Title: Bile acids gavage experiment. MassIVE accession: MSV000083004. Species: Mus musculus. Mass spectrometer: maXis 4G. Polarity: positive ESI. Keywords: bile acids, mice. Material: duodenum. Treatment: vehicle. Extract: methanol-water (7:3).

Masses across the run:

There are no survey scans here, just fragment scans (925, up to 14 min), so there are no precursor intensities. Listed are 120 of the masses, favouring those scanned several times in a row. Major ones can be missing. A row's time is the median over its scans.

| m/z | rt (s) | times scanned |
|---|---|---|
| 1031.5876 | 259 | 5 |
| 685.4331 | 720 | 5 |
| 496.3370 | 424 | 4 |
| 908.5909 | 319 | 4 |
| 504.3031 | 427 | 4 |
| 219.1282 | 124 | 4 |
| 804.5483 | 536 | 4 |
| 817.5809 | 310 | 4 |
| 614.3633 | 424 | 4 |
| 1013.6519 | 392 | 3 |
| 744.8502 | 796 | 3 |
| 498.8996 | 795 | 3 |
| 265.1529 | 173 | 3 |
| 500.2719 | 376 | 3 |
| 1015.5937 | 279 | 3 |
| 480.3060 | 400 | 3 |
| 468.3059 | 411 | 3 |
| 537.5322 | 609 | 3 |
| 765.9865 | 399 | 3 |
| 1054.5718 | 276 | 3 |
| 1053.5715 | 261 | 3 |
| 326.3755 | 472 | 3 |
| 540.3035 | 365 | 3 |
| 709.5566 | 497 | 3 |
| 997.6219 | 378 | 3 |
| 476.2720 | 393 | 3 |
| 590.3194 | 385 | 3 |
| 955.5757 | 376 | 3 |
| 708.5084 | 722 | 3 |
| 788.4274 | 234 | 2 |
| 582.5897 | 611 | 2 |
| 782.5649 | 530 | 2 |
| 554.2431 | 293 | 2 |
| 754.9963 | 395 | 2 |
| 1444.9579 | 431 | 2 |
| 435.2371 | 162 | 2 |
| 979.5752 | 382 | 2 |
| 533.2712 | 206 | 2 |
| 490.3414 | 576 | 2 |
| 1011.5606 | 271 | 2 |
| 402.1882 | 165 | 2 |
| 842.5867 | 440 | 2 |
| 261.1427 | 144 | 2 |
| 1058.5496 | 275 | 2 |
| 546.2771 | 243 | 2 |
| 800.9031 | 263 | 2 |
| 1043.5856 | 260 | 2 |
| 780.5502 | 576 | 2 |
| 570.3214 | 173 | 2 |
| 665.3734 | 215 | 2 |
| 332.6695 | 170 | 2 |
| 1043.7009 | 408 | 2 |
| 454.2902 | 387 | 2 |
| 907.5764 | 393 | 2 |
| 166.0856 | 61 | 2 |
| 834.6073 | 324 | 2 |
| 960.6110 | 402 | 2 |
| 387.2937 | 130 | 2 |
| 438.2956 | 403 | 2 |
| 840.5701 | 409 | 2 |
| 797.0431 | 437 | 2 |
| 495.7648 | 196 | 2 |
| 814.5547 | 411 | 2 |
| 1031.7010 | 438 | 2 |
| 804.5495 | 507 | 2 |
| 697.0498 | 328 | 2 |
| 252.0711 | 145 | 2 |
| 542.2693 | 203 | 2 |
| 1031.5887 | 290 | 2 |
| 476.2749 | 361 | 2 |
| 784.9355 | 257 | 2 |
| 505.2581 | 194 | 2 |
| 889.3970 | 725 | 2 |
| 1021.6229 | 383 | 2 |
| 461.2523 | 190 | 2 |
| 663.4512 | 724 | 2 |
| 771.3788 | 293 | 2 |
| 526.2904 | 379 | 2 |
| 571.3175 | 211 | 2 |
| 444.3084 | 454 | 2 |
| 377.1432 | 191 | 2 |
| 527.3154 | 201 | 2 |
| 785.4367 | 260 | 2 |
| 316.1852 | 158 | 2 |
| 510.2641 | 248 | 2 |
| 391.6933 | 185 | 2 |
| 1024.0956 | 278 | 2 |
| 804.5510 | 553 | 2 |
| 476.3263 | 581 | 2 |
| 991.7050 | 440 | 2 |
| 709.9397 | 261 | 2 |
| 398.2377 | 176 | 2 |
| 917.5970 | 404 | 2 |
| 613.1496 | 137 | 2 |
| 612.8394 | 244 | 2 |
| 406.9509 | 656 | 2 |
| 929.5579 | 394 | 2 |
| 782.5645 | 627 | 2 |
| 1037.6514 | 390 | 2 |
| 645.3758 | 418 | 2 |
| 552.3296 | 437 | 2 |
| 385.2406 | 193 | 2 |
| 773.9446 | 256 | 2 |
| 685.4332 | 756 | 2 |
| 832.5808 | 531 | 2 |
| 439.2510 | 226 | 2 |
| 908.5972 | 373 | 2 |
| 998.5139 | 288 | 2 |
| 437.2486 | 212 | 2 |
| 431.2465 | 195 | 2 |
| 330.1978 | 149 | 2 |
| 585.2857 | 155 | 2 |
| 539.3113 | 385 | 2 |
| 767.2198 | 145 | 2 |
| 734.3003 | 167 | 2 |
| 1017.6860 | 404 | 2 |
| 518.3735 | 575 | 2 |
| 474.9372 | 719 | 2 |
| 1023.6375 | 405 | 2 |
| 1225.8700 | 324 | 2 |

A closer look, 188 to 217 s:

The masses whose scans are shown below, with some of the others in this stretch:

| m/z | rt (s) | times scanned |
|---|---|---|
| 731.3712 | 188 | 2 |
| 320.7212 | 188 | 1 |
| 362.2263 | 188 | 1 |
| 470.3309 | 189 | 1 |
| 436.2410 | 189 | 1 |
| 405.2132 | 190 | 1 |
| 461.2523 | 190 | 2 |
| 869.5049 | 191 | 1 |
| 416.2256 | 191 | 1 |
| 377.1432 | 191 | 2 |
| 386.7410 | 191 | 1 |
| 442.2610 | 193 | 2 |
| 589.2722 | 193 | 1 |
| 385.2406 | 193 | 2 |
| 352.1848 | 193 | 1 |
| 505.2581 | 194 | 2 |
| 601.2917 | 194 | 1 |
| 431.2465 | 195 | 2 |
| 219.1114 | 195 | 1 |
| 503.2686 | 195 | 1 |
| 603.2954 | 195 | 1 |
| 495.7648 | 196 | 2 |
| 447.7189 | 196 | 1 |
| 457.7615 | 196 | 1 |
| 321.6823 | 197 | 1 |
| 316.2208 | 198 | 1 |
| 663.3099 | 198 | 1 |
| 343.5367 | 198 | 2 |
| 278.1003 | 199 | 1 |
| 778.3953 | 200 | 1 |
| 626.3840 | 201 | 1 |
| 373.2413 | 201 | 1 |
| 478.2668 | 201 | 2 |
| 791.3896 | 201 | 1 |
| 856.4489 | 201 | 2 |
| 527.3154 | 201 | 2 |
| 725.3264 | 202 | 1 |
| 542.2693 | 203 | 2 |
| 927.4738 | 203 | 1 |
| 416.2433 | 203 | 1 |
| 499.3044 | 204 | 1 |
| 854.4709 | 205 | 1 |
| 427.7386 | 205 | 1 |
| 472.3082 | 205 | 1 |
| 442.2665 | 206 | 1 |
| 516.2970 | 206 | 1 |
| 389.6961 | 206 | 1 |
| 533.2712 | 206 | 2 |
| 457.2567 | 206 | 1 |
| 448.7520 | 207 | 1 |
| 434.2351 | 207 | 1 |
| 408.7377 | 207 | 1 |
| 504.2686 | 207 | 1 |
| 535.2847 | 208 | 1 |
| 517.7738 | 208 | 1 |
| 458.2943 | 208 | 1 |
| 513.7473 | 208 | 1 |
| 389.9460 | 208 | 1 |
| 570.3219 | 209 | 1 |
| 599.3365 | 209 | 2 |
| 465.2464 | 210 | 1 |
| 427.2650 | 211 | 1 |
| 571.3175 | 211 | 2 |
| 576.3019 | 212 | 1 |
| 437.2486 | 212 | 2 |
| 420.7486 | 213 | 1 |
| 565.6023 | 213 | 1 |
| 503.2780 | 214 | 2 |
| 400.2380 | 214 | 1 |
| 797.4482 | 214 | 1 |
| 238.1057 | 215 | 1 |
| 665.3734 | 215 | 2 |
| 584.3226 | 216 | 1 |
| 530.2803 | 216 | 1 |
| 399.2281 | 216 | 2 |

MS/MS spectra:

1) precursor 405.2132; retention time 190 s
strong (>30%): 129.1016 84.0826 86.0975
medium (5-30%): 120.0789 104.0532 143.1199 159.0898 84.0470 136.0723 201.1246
No confident match or formula.

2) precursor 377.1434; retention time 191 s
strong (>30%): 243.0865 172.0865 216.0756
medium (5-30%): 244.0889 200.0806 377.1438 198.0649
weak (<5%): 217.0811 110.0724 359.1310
C17H20N4O6, seen as [M+H]+; assigned to Riboflavin, Cc1cc2nc3c(=O)[nH]c(=O)nc-3n(CC(O)C(O)C(O)CO)c2cc1C. Estimated probability 0.93. Class: Pteridines and derivatives.
Assigned peaks: 172.0865 C10H10N3+ | 243.0865 C11H15O6+ | 377.1438 precursor
Structure candidates for C17H20N4O6 [M+H]+, most likely first: Riboflavin, Cc1cc2nc3c(=O)[nH]c(=O)nc-3n(CC(O)C(O)C(O)CO)c2cc1C (93%) | none of these (7%)

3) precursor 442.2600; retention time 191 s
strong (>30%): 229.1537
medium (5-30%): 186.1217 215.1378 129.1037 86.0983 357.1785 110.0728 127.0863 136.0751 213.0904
Unknown.

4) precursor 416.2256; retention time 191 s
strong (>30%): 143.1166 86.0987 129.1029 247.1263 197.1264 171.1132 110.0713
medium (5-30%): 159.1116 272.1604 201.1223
By mass alone: 171.1132 C8H15N2O2+, 129.1029 C6H13N2O+, 110.0713 C5H8N3+. Possible markers: 110.0713 (histidine immonium).

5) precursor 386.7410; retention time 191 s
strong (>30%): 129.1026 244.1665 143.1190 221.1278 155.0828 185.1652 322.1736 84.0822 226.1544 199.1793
By mass alone: 129.1026 C6H13N2O+.

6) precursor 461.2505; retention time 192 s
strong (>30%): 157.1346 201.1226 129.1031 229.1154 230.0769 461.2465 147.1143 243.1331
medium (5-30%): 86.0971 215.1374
By mass alone: 129.1031 C6H13N2O+, 86.0971 C5H12N+. Possible markers: 86.0971 (leucine or isoleucine immonium).

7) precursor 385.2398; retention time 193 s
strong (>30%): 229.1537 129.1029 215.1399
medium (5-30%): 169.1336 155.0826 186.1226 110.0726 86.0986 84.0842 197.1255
By mass alone: 169.1336 C9H17N2O+, 129.1029 C6H13N2O+.

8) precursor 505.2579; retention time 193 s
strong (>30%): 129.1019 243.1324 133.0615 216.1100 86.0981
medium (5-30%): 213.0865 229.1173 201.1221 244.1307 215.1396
No confident match or formula.

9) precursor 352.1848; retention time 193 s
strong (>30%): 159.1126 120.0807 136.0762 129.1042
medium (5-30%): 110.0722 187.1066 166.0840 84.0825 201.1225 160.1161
Likely formula C17H25N3O5 ([M+H]+, ion C17H26N3O5+). Estimated probability 0.79.
Assigned peaks: 110.0722 C5H8N3+ | 120.0807 C8H10N+ | 136.0762 C8H10NO+ | 159.1126 C7H15N2O2+ | 201.1225 C9H17N2O3+
Structure candidates for C17H25N3O5 [M+H]+, most likely first: Ser-Val-Phe, CC(C)C(NC(=O)C(N)CO)C(=O)NC(Cc1ccccc1)C(=O)O (12%) | Gly-Tyr-Ile, CCC(C)C(NC(=O)C(Cc1ccc(O)cc1)NC(=O)CN)C(=O)O (5%) | CCC(NC(=O)C(N)C(C)O)C(=O)NC(Cc1ccccc1)C(=O)O (in silico) (5%) | Gly-Tyr-Leu, CC(C)CC(NC(=O)C(Cc1ccc(O)cc1)NC(=O)CN)C(=O)O (5%) | CC(C)C(NC(=O)C(O)CN)C(=O)NC(Cc1ccccc1)C(=O)O (4%) | none of these (69%)

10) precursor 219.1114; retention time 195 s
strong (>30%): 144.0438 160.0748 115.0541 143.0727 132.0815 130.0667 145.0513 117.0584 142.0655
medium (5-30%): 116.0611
Likely formula C12H14N2O2 ([M+H]+, ion C12H15N2O2+). Estimated probability 0.88.
Assigned peaks: 115.0541 C9H7+ | 132.0815 C9H10N+ (C3H5NO2 lost) | 142.0655 C10H8N+ (C2H7NO2 lost) | 143.0727 C10H9N+• | 144.0438 C9H6NO+ (C3H9NO lost) | 145.0513 C9H7NO+•

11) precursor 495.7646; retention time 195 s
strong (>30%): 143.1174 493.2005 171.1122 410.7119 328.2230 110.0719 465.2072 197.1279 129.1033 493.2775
No annotation.

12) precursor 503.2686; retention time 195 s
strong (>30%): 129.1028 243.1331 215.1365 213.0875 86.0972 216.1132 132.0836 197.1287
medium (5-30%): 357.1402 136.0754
Ion formula probably C22H39N4O9+. Estimated probability 0.52.
Assigned peaks: 86.0972 C5H12N+ | 129.1028 C6H13N2O+ | 136.0754 C8H10NO+ | 197.1287 C10H17N2O2+ | 213.0875 C9H13N2O4+ | 216.1132 C12H14N3O+ | 243.1331 C11H19N2O4+ | 357.1402 C14H21N4O7+
Structure candidates for C22H38N4O9 [M+H]+, most likely first: CC(C)CC(N)C(=O)NC(CCC(=O)O)C(=O)NC(CCC(=O)O)C(=O)NC(CC(C)C)C(=O)O (23%) | none of these (77%)

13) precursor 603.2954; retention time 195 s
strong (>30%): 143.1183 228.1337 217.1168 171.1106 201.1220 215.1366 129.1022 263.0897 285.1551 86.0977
Ion formula probably C25H43N6O11+. This spectrum alone may not be enough to confirm it. Estimated probability 0.55.
Assigned peaks: 129.1022 C6H13N2O+ | 143.1183 C7H15N2O+ | 228.1337 C10H18N3O3+ | 263.0897 C10H11N6O3+

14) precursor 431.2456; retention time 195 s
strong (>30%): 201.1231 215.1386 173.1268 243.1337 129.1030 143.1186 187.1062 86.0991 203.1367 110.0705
Ion formula probably C19H35N4O7+. A better scan would help confirm this. Estimated probability 0.56.
Assigned peaks: 110.0705 C5H8N3+ | 129.1030 C6H13N2O+ | 143.1186 C7H15N2O+ | 201.1231 C9H17N2O3+ | 215.1386 C10H19N2O3+ | 243.1337 C11H19N2O4+

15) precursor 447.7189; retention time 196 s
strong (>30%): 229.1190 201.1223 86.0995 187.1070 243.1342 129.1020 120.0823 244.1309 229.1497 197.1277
No confident match or formula.

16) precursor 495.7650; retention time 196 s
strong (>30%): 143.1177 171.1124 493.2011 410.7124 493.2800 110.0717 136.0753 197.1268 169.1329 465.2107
No confident match or formula.

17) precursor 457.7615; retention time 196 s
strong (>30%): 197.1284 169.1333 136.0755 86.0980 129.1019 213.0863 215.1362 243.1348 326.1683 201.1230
Unknown.

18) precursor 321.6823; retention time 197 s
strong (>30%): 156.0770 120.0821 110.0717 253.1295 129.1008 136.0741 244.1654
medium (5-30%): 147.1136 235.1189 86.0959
By mass alone: 86.0959 C5H12N+. Possible markers: 86.0959 (leucine or isoleucine immonium).

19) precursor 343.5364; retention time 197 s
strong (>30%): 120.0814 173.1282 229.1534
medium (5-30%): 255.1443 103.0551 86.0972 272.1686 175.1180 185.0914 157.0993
By mass alone: 120.0814 C8H10N+, 86.0972 C5H12N+. Possible markers: 120.0814 (phenylalanine immonium), 86.0972 (leucine or isoleucine immonium).

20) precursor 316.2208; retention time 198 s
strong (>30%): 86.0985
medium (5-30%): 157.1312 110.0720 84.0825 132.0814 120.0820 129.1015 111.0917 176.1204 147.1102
Ion formula probably C15H30N3O4+. A better scan would help confirm this. Much of the strong signal is not assigned to this ion.

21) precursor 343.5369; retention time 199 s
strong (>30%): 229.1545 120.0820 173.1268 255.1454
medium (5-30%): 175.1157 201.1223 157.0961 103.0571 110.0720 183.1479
Not annotated.

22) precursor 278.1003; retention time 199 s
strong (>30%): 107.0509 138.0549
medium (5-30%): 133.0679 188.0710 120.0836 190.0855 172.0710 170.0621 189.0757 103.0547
Ion formula probably C14H16NO5+. A better scan would help confirm this. Much of the strong signal is not assigned to this ion.

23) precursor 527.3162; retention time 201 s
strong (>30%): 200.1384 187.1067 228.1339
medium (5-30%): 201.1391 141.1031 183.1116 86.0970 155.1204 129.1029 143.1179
Ion formula probably C24H43N6O7+. Estimated probability 0.69.
Assigned peaks: 86.0970 C5H12N+ | 129.1029 C6H13N2O+ | 141.1031 C7H13N2O+ | 143.1179 C7H15N2O+ | 228.1339 C10H18N3O3+

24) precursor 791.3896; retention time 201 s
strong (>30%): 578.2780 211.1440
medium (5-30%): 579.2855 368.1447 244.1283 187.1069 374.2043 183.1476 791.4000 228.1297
Unknown.

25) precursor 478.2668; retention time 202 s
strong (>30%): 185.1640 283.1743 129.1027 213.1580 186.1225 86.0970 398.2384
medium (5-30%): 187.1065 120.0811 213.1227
By mass alone: 129.1027 C6H13N2O+, 120.0811 C8H10N+, 86.0970 C5H12N+. Possible markers: 120.0811 (phenylalanine immonium), 86.0970 (leucine or isoleucine immonium).

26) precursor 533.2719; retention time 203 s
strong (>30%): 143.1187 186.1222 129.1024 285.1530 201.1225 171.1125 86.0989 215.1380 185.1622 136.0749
Ion formula probably C22H41N6O7S+. Estimated probability 0.65.
Assigned peaks: 129.1024 C6H13N2O+ | 136.0749 C8H10NO+ | 143.1187 C7H15N2O+ | 171.1125 C8H15N2O2+

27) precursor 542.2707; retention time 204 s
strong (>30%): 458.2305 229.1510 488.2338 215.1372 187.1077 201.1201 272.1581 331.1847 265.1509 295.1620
No annotation.

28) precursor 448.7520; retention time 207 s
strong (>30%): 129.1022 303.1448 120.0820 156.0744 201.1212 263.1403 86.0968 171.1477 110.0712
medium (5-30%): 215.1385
By mass alone: 129.1022 C6H13N2O+, 110.0712 C5H8N3+, 86.0968 C5H12N+. Possible markers: 110.0712 (histidine immonium), 86.0968 (leucine or isoleucine immonium).

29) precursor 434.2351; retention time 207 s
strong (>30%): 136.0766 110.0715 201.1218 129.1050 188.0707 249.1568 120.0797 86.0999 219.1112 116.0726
By mass alone: 136.0766 C8H10NO+. Possible markers: 136.0766 (tyrosine immonium).

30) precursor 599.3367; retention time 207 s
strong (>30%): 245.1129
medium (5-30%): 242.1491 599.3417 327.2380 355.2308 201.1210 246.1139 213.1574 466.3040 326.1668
Ion formula probably C27H47N6O9+. Estimated probability 0.54.
Assigned peaks: 245.1129 C10H17N2O5+ | 327.2380 C16H31N4O3+ | 355.2308 C12H31N6O6+ | 599.3417 precursor

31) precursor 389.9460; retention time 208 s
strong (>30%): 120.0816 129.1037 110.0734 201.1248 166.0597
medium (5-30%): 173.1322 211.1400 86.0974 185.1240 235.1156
By mass alone: 173.1322 C13H17+, 120.0816 C8H10N+. Possible markers: 120.0816 (phenylalanine immonium).

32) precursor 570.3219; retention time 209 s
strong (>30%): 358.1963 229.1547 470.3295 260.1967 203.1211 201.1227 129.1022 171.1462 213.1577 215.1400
Not annotated.

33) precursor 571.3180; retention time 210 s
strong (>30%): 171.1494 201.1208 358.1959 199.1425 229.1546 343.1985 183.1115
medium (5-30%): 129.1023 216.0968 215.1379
By mass alone: 171.1494 C9H19N2O+, 129.1023 C6H13N2O+.

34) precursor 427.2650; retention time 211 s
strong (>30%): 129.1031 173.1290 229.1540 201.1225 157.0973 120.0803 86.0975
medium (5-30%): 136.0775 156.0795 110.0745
By mass alone: 157.0973 C7H13N2O2+, 129.1031 C6H13N2O+, 120.0803 C8H10N+. Possible markers: 120.0803 (phenylalanine immonium).

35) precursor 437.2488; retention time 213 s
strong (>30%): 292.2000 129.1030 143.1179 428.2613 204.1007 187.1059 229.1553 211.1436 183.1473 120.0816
By mass alone: 143.1179 C7H15N2O+, 129.1030 C6H13N2O+, 120.0816 C8H10N+. Possible markers: 120.0816 (phenylalanine immonium).

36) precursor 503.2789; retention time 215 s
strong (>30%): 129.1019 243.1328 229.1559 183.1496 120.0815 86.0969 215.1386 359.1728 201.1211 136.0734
By mass alone: 120.0815 C8H10N+, 86.0969 C5H12N+. Possible markers: 120.0815 (phenylalanine immonium), 86.0969 (leucine or isoleucine immonium).

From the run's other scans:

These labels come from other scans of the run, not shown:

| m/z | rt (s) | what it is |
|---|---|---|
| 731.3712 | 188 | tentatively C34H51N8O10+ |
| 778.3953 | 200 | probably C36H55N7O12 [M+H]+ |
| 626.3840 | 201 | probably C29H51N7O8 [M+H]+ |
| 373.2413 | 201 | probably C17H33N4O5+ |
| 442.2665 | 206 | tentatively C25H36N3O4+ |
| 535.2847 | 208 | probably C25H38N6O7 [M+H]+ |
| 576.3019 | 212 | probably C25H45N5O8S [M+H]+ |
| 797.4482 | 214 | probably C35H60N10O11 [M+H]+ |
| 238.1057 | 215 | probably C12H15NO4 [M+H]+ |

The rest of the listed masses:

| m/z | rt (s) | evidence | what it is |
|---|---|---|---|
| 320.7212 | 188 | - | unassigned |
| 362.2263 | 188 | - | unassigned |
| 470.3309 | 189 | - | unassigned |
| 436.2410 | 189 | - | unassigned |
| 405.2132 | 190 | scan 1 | unassigned |
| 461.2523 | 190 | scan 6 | unassigned |
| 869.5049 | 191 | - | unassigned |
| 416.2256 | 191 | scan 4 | unassigned |
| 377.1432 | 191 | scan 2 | Riboflavin, C17H20N4O6 [M+H]+ |
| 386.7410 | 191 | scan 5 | unassigned |
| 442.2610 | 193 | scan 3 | unassigned |
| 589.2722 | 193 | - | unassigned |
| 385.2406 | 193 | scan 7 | unassigned |
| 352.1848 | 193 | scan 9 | probably C17H25N3O5 [M+H]+ |
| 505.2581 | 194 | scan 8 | unassigned |
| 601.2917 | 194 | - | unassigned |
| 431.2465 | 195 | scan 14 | tentatively C19H35N4O7+ |
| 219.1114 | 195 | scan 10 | probably C12H14N2O2 [M+H]+ |
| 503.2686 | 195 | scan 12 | tentatively C22H39N4O9+ |
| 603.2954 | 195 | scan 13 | tentatively C25H43N6O11+ |
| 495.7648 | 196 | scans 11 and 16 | unassigned |
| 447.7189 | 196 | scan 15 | unassigned |
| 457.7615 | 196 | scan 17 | unassigned |
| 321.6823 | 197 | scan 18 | unassigned |
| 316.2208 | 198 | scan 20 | tentatively C15H30N3O4+ (the spectrum may be mixed) |
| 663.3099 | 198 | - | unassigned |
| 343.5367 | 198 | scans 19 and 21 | unassigned |
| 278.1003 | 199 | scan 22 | tentatively C14H16NO5+ (the spectrum may be mixed) |
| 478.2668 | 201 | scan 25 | unassigned |
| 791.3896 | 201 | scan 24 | unassigned |
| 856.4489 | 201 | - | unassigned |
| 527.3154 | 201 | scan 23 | tentatively C24H43N6O7+ |
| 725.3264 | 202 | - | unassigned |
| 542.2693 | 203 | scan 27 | unassigned |
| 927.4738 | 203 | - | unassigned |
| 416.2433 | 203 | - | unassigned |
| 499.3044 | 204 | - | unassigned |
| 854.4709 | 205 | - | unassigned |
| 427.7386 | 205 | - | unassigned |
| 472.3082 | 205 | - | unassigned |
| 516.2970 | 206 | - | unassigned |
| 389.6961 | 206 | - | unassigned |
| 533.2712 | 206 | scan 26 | tentatively C22H41N6O7S+ |
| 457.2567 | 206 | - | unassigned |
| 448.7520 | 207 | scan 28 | unassigned |
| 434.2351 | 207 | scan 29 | unassigned |
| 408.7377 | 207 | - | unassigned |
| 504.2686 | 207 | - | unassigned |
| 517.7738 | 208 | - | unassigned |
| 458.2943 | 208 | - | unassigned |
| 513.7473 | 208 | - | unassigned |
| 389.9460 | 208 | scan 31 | unassigned |
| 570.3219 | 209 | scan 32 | unassigned |
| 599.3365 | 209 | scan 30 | tentatively C27H47N6O9+ |
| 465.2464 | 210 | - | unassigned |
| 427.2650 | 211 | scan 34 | unassigned |
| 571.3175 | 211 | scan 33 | unassigned |
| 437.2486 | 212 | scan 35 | unassigned |
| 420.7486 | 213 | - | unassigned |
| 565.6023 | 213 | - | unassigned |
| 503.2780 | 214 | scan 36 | unassigned |
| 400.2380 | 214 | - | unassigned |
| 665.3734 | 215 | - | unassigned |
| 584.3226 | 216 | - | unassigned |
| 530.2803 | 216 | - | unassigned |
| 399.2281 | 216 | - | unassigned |